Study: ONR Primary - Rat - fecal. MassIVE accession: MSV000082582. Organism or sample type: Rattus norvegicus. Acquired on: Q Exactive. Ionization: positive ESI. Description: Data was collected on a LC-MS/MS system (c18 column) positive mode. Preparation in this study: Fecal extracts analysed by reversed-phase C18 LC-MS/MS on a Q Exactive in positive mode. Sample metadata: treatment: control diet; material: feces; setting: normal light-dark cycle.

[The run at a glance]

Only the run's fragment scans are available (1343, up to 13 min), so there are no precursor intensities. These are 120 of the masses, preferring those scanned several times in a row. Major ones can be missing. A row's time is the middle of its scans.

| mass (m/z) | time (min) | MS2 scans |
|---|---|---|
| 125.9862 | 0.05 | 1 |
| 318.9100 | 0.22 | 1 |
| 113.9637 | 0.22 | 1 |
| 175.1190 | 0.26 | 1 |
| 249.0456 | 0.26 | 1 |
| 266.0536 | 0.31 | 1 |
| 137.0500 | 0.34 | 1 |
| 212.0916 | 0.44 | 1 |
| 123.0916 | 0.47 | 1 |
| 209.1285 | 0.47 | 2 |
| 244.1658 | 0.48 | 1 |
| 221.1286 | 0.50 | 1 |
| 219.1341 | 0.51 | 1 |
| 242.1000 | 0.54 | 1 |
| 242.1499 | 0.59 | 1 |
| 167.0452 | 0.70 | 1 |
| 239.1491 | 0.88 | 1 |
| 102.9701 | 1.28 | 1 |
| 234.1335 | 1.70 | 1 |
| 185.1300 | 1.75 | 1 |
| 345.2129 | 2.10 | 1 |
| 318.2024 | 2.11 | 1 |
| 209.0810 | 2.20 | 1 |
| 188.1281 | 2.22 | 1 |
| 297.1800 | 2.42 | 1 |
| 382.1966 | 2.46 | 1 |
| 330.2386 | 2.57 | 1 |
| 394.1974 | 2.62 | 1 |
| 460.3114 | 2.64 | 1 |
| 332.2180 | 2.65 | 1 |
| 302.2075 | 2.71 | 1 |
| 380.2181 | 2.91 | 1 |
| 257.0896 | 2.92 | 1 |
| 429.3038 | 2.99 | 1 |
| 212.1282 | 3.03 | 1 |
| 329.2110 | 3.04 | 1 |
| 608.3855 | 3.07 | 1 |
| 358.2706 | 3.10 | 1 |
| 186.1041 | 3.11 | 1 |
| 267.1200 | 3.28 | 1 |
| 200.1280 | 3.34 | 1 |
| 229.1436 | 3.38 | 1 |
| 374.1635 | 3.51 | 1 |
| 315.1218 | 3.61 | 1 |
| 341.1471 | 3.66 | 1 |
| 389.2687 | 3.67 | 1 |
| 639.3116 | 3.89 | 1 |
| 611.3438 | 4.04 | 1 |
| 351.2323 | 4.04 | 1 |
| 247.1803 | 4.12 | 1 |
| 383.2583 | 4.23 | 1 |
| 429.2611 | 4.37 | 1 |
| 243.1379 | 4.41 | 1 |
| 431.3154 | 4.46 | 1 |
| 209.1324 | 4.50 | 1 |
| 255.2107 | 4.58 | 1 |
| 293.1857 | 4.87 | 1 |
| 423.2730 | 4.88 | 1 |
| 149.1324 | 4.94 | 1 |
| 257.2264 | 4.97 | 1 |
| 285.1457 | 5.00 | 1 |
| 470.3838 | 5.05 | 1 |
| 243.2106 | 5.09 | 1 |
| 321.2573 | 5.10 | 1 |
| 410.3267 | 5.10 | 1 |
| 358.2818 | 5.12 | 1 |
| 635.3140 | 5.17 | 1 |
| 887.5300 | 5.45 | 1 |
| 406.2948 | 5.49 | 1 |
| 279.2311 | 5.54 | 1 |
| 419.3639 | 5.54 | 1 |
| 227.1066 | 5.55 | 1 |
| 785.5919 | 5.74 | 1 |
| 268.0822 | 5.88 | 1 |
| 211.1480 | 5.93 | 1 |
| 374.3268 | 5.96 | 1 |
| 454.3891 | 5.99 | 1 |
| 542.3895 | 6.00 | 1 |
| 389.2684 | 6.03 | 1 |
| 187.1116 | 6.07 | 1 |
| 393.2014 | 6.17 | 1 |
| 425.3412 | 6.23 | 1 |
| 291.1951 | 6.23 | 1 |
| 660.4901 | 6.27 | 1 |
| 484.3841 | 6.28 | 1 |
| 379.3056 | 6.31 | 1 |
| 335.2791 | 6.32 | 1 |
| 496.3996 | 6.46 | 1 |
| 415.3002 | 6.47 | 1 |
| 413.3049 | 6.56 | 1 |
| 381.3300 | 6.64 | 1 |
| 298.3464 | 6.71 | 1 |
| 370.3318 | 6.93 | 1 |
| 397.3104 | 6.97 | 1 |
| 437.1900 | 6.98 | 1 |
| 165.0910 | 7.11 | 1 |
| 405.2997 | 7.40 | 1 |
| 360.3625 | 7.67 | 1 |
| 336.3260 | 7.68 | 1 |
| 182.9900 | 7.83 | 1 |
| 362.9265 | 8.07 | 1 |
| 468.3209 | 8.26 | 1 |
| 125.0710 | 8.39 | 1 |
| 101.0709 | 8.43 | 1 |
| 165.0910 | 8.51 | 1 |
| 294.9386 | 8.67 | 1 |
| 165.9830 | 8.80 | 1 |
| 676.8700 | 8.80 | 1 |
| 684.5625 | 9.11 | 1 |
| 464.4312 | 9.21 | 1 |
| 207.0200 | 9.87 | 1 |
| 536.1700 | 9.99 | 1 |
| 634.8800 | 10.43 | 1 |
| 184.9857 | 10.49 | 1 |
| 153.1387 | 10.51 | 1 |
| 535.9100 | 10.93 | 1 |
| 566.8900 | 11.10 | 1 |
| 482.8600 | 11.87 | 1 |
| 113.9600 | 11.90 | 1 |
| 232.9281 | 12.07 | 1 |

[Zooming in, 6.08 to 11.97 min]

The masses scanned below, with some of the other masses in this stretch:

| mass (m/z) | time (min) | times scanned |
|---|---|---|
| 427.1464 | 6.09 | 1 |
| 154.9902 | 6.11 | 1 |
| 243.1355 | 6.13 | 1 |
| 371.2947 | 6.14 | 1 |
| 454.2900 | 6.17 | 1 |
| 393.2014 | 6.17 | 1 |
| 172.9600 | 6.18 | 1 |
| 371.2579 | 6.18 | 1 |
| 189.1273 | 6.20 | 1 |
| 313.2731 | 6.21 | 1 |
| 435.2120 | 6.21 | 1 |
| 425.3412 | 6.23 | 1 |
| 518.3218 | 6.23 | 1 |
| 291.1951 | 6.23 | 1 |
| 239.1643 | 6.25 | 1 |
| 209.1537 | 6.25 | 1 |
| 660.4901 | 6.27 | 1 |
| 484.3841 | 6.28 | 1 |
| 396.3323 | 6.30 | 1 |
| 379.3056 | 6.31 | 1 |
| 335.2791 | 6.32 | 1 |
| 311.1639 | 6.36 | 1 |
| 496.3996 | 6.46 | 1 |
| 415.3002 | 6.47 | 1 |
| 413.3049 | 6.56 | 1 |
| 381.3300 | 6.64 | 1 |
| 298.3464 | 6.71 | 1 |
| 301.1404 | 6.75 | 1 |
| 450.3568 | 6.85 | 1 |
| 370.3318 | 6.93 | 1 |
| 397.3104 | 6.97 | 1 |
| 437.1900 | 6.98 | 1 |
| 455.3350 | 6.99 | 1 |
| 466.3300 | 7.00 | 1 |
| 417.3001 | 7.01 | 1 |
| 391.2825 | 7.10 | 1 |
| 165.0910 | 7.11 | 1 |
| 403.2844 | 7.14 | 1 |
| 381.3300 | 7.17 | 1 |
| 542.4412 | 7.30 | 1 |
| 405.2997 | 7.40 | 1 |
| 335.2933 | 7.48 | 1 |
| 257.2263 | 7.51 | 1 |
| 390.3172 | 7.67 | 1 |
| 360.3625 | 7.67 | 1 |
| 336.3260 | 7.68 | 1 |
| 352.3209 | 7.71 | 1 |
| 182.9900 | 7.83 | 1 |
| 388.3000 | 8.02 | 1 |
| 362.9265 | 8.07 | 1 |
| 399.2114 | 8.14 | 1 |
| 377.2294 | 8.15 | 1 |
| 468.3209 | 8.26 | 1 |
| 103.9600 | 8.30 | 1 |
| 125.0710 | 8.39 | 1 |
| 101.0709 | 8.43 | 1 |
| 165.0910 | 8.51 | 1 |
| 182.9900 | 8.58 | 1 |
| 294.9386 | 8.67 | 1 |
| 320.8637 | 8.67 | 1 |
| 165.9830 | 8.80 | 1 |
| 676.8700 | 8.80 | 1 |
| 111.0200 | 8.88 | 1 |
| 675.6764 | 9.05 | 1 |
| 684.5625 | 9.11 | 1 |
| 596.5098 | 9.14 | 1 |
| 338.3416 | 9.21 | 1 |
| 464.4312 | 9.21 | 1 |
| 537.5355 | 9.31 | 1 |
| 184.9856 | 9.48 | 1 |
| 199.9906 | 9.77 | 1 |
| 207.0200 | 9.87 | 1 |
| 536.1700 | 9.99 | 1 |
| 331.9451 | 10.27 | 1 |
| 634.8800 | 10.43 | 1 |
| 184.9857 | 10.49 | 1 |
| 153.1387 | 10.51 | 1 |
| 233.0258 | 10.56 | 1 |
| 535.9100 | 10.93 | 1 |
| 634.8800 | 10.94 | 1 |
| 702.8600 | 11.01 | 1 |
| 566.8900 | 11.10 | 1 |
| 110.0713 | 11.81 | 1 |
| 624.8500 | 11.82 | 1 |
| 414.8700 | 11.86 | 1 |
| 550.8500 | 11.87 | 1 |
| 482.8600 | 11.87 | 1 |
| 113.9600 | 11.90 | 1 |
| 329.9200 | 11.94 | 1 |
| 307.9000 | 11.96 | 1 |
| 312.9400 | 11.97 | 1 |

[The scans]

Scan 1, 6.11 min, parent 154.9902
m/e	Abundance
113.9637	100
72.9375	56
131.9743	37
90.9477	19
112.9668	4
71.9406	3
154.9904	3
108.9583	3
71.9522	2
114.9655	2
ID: Reads as inorganic or metal-containing ion. (p = 0.80)

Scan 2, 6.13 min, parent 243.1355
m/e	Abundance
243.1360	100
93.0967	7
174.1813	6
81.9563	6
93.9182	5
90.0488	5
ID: Composition C14H20NaO2+; not identified further. This ion alone may not settle the call.

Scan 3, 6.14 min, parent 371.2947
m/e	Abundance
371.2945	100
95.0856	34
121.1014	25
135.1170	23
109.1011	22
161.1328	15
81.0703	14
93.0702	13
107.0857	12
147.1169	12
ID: [M+H-2H2O]+ of C25H42O4; probably Methyl Deoxycholate, COC(=O)CCC(C)C1CCC2C3CCC4CC(O)CCC4(C)C3CC(O)C12C or a near isomer. (p = 0.80).
Structure candidates, most likely first: 0.26 Methyl Deoxycholate, COC(=O)CCC(C)C1CCC2C3CCC4CC(O)CCC4(C)C3CC(O)C12C as [M+H-2H2O]+ | 0.06 COC(=O)CCC(C)C1CCC2C3C(O)CC4CC(O)CCC4(C)C3CCC12C as [M+H-2H2O]+ | 0.05 COC(=O)CCC(C)C1CCC2C3CCC4C=CCCC4(C)C3CC(O)C12C as [M+H-H2O]+ | 0.05 COC(=O)CCC(C)C1CCC2C3CCC4CC(O)CCC4(C)C3C(O)CC12C as [M+H-2H2O]+ | 0.03 CC(CCC(=O)O)C1(C)CCC2C3C(O)CC4CC(O)CCC4(C)C3CCC21C as [M+H-2H2O]+ | 0.55 none of these
Peak formulas, by exact mass: m/z 81.0703 C6H9+ | m/z 93.0702 C7H9+ | m/z 95.0856 C7H11+ | m/z 107.0857 C8H11+ | m/z 109.1011 C8H13+ | m/z 121.1014 C9H13+ | m/z 135.1170 C10H15+ | m/z 147.1169 C11H15+ | m/z 161.1328 C12H17+ | m/z 371.2945 C25H39O2+ precursor

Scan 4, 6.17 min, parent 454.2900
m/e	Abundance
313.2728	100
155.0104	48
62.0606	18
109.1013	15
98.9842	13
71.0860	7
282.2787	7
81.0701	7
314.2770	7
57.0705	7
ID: A weak lead: LPE 16:0, C21H44NO7P, [M+H]+. (p = 0.63).
Peak formulas, by exact mass: m/z 57.0705 C4H9+ | m/z 62.0606 C2H8NO+ | m/z 71.0860 C5H11+ | m/z 81.0701 C6H9+ | m/z 98.9842 H4O4P+ | m/z 109.1013 C8H13+ | m/z 155.0104 C3H8O5P+ | m/z 282.2787 C18H36NO+ | m/z 313.2728 C19H37O3+

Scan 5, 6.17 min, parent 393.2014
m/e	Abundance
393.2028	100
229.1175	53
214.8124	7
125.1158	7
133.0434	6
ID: Tentative composition C20H29N2O6+. A better scan would help confirm this. (p = 0.86).
Peak formulas, by exact mass: m/z 229.1175 C10H17N2O4+ | m/z 393.2028 C20H29N2O6+ precursor

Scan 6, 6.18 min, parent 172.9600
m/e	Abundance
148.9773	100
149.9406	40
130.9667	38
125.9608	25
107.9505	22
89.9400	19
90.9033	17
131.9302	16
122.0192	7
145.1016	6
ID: Reads as inorganic or metal-containing ion. (p = 0.80)

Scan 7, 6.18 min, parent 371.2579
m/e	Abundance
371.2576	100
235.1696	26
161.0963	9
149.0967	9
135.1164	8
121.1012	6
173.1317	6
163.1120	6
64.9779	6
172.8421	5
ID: Tentative composition C24H35O3+. (p = 0.87).
Peak formulas, by exact mass: m/z 121.1012 C9H13+ | m/z 135.1164 C10H15+ | m/z 149.0967 C10H13O+ | m/z 161.0963 C11H13O+ | m/z 163.1120 C11H15O+ | m/z 173.1317 C13H17+ | m/z 235.1696 C15H23O2+ | m/z 371.2576 C24H35O3+ precursor

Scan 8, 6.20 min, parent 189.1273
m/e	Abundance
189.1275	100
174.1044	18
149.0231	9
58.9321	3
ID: Ion C13H17O+, likely [M+H]+ of C13H16O; structure open. (p = 0.81).
Structure candidates for C13H16O [M+H]+, most likely first: 0.27 2,3,5,6,7-pentamethyl-1-benzofuran, Cc1cc2c(C)c(C)oc2c(C)c1C | 0.08 4-cyclopentylidene-2,6-dimethylcyclohexa-2,5-dien-1-one, CC1=CC(=C2CCCC2)C=C(C)C1=O | 0.07 5,6,7,8-tetramethyl-4H-chromene, Cc1c(C)c(C)c2c(c1C)CC=CO2 | 0.58 none of these
Peak formulas, by exact mass: m/z 174.1044 C12H14O+• | m/z 189.1275 C13H17O+ precursor

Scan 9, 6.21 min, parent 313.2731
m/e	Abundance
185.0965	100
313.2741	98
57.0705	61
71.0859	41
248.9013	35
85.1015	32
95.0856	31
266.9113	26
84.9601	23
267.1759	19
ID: Tentative composition C19H37O3+. A better scan would help confirm this.

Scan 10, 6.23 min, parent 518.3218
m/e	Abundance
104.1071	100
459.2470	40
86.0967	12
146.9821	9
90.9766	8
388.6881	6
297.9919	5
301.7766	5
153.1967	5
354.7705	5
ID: Likely the lipid LPC 16:0 (C24H50NO7P, [M+Na]+). (p = 0.71).
Peak formulas, by exact mass: m/z 86.0967 C5H12N+ | m/z 104.1071 C5H14NO+ | m/z 146.9821 C2H5NaO4P+ | m/z 459.2470 C21H41NaO7P+ loss of C3H9N

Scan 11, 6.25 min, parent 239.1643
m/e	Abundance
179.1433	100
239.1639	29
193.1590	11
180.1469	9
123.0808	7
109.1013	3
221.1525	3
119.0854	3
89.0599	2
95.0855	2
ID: [M+H]+ of C14H22O3; a weak lead is 3,4-Dimethyl-5-pentyl-2-furanpropanoic acid, CCCCCc1oc(CCC(=O)O)c(C)c1C or something close to it. (p = 0.57).
Structure candidates for C14H22O3 [M+H]+, most likely first: 0.44 3,4-Dimethyl-5-pentyl-2-furanpropanoic acid, CCCCCc1oc(CCC(=O)O)c(C)c1C | 0.56 none of these
Peak formulas, by exact mass: m/z 123.0808 C8H11O+ | m/z 179.1433 C12H19O+ loss of C2H4O2 | m/z 193.1590 C13H21O+ loss of CH2O2 | m/z 239.1639 C14H23O3+ precursor

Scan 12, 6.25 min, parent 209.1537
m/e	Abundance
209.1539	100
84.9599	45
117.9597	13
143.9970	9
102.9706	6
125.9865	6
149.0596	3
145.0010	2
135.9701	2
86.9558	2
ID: Composition C13H21O2+; not identified further. A better scan would help confirm this.

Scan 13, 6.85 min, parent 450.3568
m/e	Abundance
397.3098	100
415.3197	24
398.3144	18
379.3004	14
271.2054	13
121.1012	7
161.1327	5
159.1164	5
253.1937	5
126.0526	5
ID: Ion C27H48NO4+, likely [M+NH4]+ of C27H44O4; structure open. (p = 0.98).
Structure candidates for C27H44O4 [M+NH4]+, most likely first: 0.24 3beta,7alpha-Dihydroxy-5-cholestenoate, CC(CCCC(C)C1CCC2C3C(O)C=C4CC(O)CCC4(C)C3CCC12C)C(=O)O | 0.05 CC12CCC3C(C(CCCCCCCC(=O)O)CC4CC(=O)CCC43C)C1CCC2O | 0.71 none of these
Peak formulas, by exact mass: m/z 121.1012 C9H13+ | m/z 159.1164 C12H15+ | m/z 161.1327 C12H17+ | m/z 379.3004 C27H39O+ | m/z 397.3098 C27H41O2+ loss of 2 H2O + NH3 | m/z 415.3197 C27H43O3+ loss of H2O + NH3

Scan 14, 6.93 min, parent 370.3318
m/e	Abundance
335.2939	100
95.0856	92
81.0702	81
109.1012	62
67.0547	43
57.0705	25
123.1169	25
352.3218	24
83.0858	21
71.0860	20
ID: Ion C22H44NO3+, likely [M+H]+ of C22H43NO3; structure open. (p = 0.79).
Peak formulas, by exact mass: m/z 57.0705 C4H9+ | m/z 67.0547 C5H7+ | m/z 71.0860 C5H11+ | m/z 81.0702 C6H9+ | m/z 83.0858 C6H11+ | m/z 95.0856 C7H11+ | m/z 109.1012 C8H13+ | m/z 123.1169 C9H15+ | m/z 335.2939 C22H39O2+ loss of H2O + NH3 | m/z 352.3218 C22H42NO2+ loss of H2O

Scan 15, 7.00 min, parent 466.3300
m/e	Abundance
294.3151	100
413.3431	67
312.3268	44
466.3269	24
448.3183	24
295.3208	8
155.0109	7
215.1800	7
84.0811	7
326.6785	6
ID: Ion C23H49NO6P+, likely [M+H]+ of C23H48NO6P; structure open. (p = 0.92). Likely class: Glycerophospholipids.
Structure candidates for C23H48NO6P [M+H]+, most likely first: 0.15 CCCCCCCCC=CCCCCCCCCNCCOP(=O)(O)OCC(O)CO (in silico) | 0.85 none of these
Peak formulas, by exact mass: m/z 84.0811 C5H10N+ | m/z 155.0109 C3H8O5P+ | m/z 215.1800 C16H23+ | m/z 294.3151 C20H40N+ | m/z 312.3268 C20H42NO+ | m/z 448.3183 C23H47NO5P+ loss of H2O | m/z 466.3269 C23H49NO6P+ precursor

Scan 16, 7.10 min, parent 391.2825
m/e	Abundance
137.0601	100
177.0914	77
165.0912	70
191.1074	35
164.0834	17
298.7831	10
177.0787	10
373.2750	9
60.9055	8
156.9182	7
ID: Tentative composition C24H39O4+. A better scan would help confirm this. (p = 0.74).
Structure candidates for C24H38O4 [M+H]+, most likely first: 0.05 CC(CCC(=O)O)C1CCC2C3CC(=O)C4CC(O)CCC4(C)C3CCC12C | 0.05 3a,7k-chenodeoxy-cholic-acid, CC(CCC(=O)O)C1CCC2C3C(=O)CC4CC(O)CCC4(C)C3CCC12C | 0.05 3alpha,12beta-Dihydroxy-5beta-chol-9(11)-en-24-oic Acid, CC(CCC(=O)O)C1CCC2C3CCC4CC(O)CCC4(C)C3=CC(O)C12C | 0.85 none of these
Peak formulas, by exact mass: m/z 137.0601 C8H9O2+ | m/z 164.0834 C10H12O2+• | m/z 165.0912 C10H13O2+ | m/z 177.0914 C11H13O2+ | m/z 191.1074 C12H15O2+ | m/z 373.2750 C24H37O3+ loss of H2O

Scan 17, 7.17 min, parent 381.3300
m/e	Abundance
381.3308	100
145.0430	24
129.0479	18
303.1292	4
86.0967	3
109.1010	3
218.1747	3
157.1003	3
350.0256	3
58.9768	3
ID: By mass alone: 109.1010 C8H13+, 86.0967 C5H12N+.

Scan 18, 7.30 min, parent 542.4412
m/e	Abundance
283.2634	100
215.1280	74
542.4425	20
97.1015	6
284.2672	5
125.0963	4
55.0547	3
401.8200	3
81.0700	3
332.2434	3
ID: Tentative composition C31H60NO6+. (p = 0.67).
Peak formulas, by exact mass: m/z 97.1015 C7H13+ | m/z 125.0963 C8H13O+ | m/z 215.1280 C11H19O4+ | m/z 283.2634 C18H35O2+ | m/z 542.4425 C31H60NO6+ precursor

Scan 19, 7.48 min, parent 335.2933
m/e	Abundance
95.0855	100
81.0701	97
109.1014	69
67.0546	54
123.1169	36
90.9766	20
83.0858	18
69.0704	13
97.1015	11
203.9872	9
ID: By mass alone: 123.1169 C9H15+, 109.1014 C8H13+, 97.1015 C7H13+, 95.0855 C7H11+, 83.0858 C6H11+, 81.0701 C6H9+, 69.0704 C5H9+, 67.0546 C5H7+. Candidate ion formulas, none certain: C22H39O2+, score 0.46. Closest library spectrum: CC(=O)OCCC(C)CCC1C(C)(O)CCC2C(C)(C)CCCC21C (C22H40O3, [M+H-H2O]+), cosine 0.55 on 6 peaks; too weak to name it.

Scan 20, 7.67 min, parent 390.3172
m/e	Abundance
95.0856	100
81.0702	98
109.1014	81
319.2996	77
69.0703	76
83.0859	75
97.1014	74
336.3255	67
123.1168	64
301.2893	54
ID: By mass alone: 123.1168 C9H15+, 109.1014 C8H13+, 97.1014 C7H13+, 95.0856 C7H11+, 83.0859 C6H11+, 81.0702 C6H9+, 69.0703 C5H9+. Candidate ion formulas, none certain: C28H40N+, score 0.16.

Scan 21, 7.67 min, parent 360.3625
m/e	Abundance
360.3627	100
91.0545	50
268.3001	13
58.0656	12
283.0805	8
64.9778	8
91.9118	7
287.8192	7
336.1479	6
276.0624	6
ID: By mass alone: 91.0545 C7H7+, 58.0656 C3H8N+. Possible markers: 91.0545 (benzyl or tropylium). Candidate ion formulas, none certain: C25H46N+, score 0.41.

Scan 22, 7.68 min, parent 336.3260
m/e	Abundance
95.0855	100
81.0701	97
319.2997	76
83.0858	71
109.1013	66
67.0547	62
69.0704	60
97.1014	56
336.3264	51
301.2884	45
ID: Composition C22H42NO+; not identified further. (p = 0.99).
Peak formulas, by exact mass: m/z 67.0547 C5H7+ | m/z 69.0704 C5H9+ | m/z 81.0701 C6H9+ | m/z 83.0858 C6H11+ | m/z 95.0855 C7H11+ | m/z 97.1014 C7H13+ | m/z 109.1013 C8H13+ | m/z 301.2884 C22H37+ loss of H2O + NH3 | m/z 319.2997 C22H39O+ loss of NH3 | m/z 336.3264 C22H42NO+ precursor

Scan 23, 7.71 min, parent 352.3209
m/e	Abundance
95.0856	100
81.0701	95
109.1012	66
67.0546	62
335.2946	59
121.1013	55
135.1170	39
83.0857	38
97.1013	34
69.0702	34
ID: Ion C22H42NO2+, likely [M+NH4]+ of C22H38O2; structure open. (p = 0.90).
Peak formulas, by exact mass: m/z 67.0546 C5H7+ | m/z 69.0702 C5H9+ | m/z 81.0701 C6H9+ | m/z 83.0857 C6H11+ | m/z 95.0856 C7H11+ | m/z 97.1013 C7H13+ | m/z 109.1012 C8H13+ | m/z 121.1013 C9H13+ | m/z 135.1170 C10H15+ | m/z 335.2946 C22H39O2+ loss of NH3

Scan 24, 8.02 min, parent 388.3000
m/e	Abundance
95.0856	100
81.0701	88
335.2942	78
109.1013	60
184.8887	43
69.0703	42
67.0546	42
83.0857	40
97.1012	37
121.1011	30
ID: Tentative composition C22H43ClNO2+. (p = 0.56).
Peak formulas, by exact mass: m/z 67.0546 C5H7+ | m/z 69.0703 C5H9+ | m/z 81.0701 C6H9+ | m/z 83.0857 C6H11+ | m/z 95.0856 C7H11+ | m/z 97.1012 C7H13+ | m/z 109.1013 C8H13+ | m/z 121.1011 C9H13+

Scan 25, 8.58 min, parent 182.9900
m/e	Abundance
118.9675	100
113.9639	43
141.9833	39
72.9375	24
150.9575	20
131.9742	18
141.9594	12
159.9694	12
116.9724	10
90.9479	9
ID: Reads as inorganic or metal-containing ion. (p = 0.80)

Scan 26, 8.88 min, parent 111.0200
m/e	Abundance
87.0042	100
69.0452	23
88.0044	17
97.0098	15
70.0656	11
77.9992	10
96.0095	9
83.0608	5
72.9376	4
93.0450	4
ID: Unassigned.

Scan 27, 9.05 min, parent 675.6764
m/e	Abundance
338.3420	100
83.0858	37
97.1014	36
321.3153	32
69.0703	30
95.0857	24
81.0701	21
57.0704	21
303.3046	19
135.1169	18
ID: Composition C44H87N2O2+; not identified further. (p = 0.99).
Peak formulas, by exact mass: m/z 57.0704 C4H9+ | m/z 69.0703 C5H9+ | m/z 81.0701 C6H9+ | m/z 83.0858 C6H11+ | m/z 95.0857 C7H11+ | m/z 97.1014 C7H13+ | m/z 135.1169 C10H15+ | m/z 303.3046 C22H39+ | m/z 321.3153 C22H41O+ | m/z 338.3420 C22H44NO+

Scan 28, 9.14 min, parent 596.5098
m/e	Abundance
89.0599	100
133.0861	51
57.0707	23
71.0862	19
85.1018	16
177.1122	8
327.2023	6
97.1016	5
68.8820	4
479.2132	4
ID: Ion C32H70NO8+, likely [M+NH4]+ of C32H66O8; structure open. (p = 0.95).
Structure candidates for C32H66O8 [M+NH4]+, most likely first: 0.51 CCCCCCCCCCCCCCCCCCOCCOCCOCCOCCOCCOCCOCCO | 0.49 none of these
Peak formulas, by exact mass: m/z 57.0707 C4H9+ | m/z 71.0862 C5H11+ | m/z 85.1018 C6H13+ | m/z 97.1016 C7H13+ | m/z 327.2023 C14H31O8+

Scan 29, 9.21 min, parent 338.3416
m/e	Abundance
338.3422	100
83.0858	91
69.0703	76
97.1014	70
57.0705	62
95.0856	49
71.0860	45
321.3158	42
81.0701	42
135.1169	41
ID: Ion C22H44NO+, likely [M+H]+ of C22H43NO; structure open. (p = 0.95).
Peak formulas, by exact mass: m/z 57.0705 C4H9+ | m/z 69.0703 C5H9+ | m/z 71.0860 C5H11+ | m/z 81.0701 C6H9+ | m/z 83.0858 C6H11+ | m/z 95.0856 C7H11+ | m/z 97.1014 C7H13+ | m/z 135.1169 C10H15+ | m/z 321.3158 C22H41O+ loss of NH3 | m/z 338.3422 C22H44NO+ precursor

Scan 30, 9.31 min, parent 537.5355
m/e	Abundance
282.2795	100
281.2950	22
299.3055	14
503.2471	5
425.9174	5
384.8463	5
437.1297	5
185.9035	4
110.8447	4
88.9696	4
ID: [M+H]+ of C34H68N2O2; probably N-[2-(hexadecanoylamino)ethyl]hexadecanamide, CCCCCCCCCCCCCCCC(=O)NCCNC(=O)CCCCCCCCCCCCCCC or a near isomer. (p = 0.71).
Peak formulas, by exact mass: m/z 281.2950 C18H37N2+ | m/z 282.2795 C18H36NO+ | m/z 299.3055 C18H39N2O+

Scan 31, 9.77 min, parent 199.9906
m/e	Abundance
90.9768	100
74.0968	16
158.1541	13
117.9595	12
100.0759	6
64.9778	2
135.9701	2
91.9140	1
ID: Reads as inorganic or metal-containing ion. (p = 0.80)

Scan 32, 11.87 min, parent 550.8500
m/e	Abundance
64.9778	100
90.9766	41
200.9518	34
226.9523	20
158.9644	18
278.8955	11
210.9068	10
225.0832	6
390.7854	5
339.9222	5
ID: Reads as inorganic or metal-containing ion. (p = 0.80)

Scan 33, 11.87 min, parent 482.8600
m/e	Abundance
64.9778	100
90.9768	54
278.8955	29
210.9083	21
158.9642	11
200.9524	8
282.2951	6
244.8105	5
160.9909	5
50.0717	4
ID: Reads as inorganic or metal-containing ion. (p = 0.80)

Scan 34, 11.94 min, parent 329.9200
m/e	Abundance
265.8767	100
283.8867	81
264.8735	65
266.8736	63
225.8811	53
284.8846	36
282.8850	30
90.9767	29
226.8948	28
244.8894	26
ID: Reads as inorganic or metal-containing ion. (p = 0.80)

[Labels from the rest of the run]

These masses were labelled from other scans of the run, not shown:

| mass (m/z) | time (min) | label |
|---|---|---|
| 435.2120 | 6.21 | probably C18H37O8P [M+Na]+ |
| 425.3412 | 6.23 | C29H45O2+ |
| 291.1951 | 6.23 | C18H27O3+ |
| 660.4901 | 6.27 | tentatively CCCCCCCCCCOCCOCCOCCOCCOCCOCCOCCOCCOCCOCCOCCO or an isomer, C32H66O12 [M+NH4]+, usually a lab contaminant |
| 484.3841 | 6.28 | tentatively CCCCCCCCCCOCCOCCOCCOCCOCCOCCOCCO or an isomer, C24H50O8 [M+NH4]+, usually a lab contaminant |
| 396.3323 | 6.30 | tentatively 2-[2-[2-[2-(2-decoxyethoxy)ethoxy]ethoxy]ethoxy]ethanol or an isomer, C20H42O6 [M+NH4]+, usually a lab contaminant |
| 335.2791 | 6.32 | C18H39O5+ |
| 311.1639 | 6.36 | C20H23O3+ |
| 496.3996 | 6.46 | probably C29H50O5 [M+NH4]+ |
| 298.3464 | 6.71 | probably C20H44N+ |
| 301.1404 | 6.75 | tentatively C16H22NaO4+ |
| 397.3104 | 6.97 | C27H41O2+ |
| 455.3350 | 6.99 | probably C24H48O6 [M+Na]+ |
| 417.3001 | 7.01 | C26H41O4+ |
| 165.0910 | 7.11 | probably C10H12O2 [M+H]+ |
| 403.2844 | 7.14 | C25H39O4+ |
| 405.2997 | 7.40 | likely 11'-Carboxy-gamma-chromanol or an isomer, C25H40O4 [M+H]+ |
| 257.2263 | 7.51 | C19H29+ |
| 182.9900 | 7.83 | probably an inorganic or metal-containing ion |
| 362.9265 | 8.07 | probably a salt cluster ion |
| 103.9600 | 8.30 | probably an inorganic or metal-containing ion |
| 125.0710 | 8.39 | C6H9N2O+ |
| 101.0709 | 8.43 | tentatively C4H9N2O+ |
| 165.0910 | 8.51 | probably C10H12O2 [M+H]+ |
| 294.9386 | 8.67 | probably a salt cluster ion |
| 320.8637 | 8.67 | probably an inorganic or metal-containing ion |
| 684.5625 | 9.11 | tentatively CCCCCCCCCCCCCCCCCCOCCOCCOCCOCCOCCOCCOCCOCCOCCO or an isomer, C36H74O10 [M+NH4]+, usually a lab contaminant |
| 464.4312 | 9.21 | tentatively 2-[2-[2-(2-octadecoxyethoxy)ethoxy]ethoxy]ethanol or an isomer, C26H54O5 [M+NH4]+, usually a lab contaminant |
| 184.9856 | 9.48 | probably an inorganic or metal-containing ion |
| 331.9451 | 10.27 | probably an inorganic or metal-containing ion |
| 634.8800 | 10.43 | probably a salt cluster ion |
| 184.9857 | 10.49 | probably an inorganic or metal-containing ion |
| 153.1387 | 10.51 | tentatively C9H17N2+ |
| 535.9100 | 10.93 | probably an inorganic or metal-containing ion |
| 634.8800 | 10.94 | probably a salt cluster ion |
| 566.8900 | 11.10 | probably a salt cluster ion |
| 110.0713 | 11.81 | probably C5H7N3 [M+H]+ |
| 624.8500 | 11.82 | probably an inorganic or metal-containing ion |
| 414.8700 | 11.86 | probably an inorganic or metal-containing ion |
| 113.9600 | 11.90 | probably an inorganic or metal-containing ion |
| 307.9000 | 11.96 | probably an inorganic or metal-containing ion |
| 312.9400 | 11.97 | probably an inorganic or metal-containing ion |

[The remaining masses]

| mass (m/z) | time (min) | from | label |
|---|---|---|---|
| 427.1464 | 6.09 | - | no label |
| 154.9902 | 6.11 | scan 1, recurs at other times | probably an inorganic or metal-containing ion (perhaps background, or a peak's tail) |
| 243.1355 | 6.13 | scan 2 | probably C14H20NaO2+ |
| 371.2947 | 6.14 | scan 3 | likely Methyl Deoxycholate or an isomer, C25H42O4 [M+H-2H2O]+ |
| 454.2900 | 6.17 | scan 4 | tentatively LPE 16:0, C21H44NO7P [M+H]+ |
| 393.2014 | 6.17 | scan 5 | tentatively C20H29N2O6+ |
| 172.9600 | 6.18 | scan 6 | probably an inorganic or metal-containing ion |
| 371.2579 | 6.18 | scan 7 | tentatively C24H35O3+ |
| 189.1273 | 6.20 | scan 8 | probably C13H16O [M+H]+ |
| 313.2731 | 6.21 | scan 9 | tentatively C19H37O3+ |
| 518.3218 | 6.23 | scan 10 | likely LPC 16:0, C24H50NO7P [M+Na]+ |
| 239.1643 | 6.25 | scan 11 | tentatively 3,4-Dimethyl-5-pentyl-2-furanpropanoic acid or an isomer, C14H22O3 [M+H]+ |
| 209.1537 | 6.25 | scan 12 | probably C13H21O2+ |
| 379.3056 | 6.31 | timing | probably [M+H]+ of the molecule that gives 396.3323 (C20H42O6), usually a lab contaminant |
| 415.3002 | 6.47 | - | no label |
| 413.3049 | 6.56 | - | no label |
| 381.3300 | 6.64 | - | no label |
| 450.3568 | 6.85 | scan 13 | probably C27H44O4 [M+NH4]+ |
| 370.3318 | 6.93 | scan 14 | probably C22H43NO3 [M+H]+ |
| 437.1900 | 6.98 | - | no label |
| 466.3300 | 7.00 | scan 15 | probably C23H48NO6P [M+H]+ |
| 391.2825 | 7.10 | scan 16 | tentatively C24H39O4+ |
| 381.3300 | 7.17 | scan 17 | no label |
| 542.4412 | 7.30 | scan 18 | tentatively C31H60NO6+ |
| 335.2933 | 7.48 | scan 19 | no label |
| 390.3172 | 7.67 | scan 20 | no label |
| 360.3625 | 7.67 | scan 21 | no label |
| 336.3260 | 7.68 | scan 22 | C22H42NO+ |
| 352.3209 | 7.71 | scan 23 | probably C22H38O2 [M+NH4]+ |
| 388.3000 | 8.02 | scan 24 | tentatively C22H43ClNO2+ |
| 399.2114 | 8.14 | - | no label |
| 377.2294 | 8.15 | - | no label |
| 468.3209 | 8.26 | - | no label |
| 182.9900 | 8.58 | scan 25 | probably an inorganic or metal-containing ion |
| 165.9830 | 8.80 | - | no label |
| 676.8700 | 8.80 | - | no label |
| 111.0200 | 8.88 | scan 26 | no label |
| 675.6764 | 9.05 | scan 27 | C44H87N2O2+ |
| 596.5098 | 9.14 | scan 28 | probably C32H66O8 [M+NH4]+ |
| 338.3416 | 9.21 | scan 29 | probably C22H43NO [M+H]+ |
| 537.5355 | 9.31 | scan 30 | likely N-[2-(hexadecanoylamino)ethyl]hexadecanamide or an isomer, C34H68N2O2 [M+H]+, usually a lab contaminant |
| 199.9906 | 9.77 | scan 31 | probably an inorganic or metal-containing ion |
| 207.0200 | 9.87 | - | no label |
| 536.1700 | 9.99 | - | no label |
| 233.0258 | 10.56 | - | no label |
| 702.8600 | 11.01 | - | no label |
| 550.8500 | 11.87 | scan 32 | probably an inorganic or metal-containing ion |
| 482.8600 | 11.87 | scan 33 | probably an inorganic or metal-containing ion |
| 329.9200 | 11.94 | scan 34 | probably an inorganic or metal-containing ion |

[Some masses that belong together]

- At 6.30 min, 2 masses probably come from one molecule, tentatively 2-[2-[2-[2-(2-decoxyethoxy)ethoxy]ethoxy]ethoxy]ethanol or an isomer (C20H42O6), usually a lab contaminant: 396.3323 [M+NH4]+ and 379.3056 [M+H]+.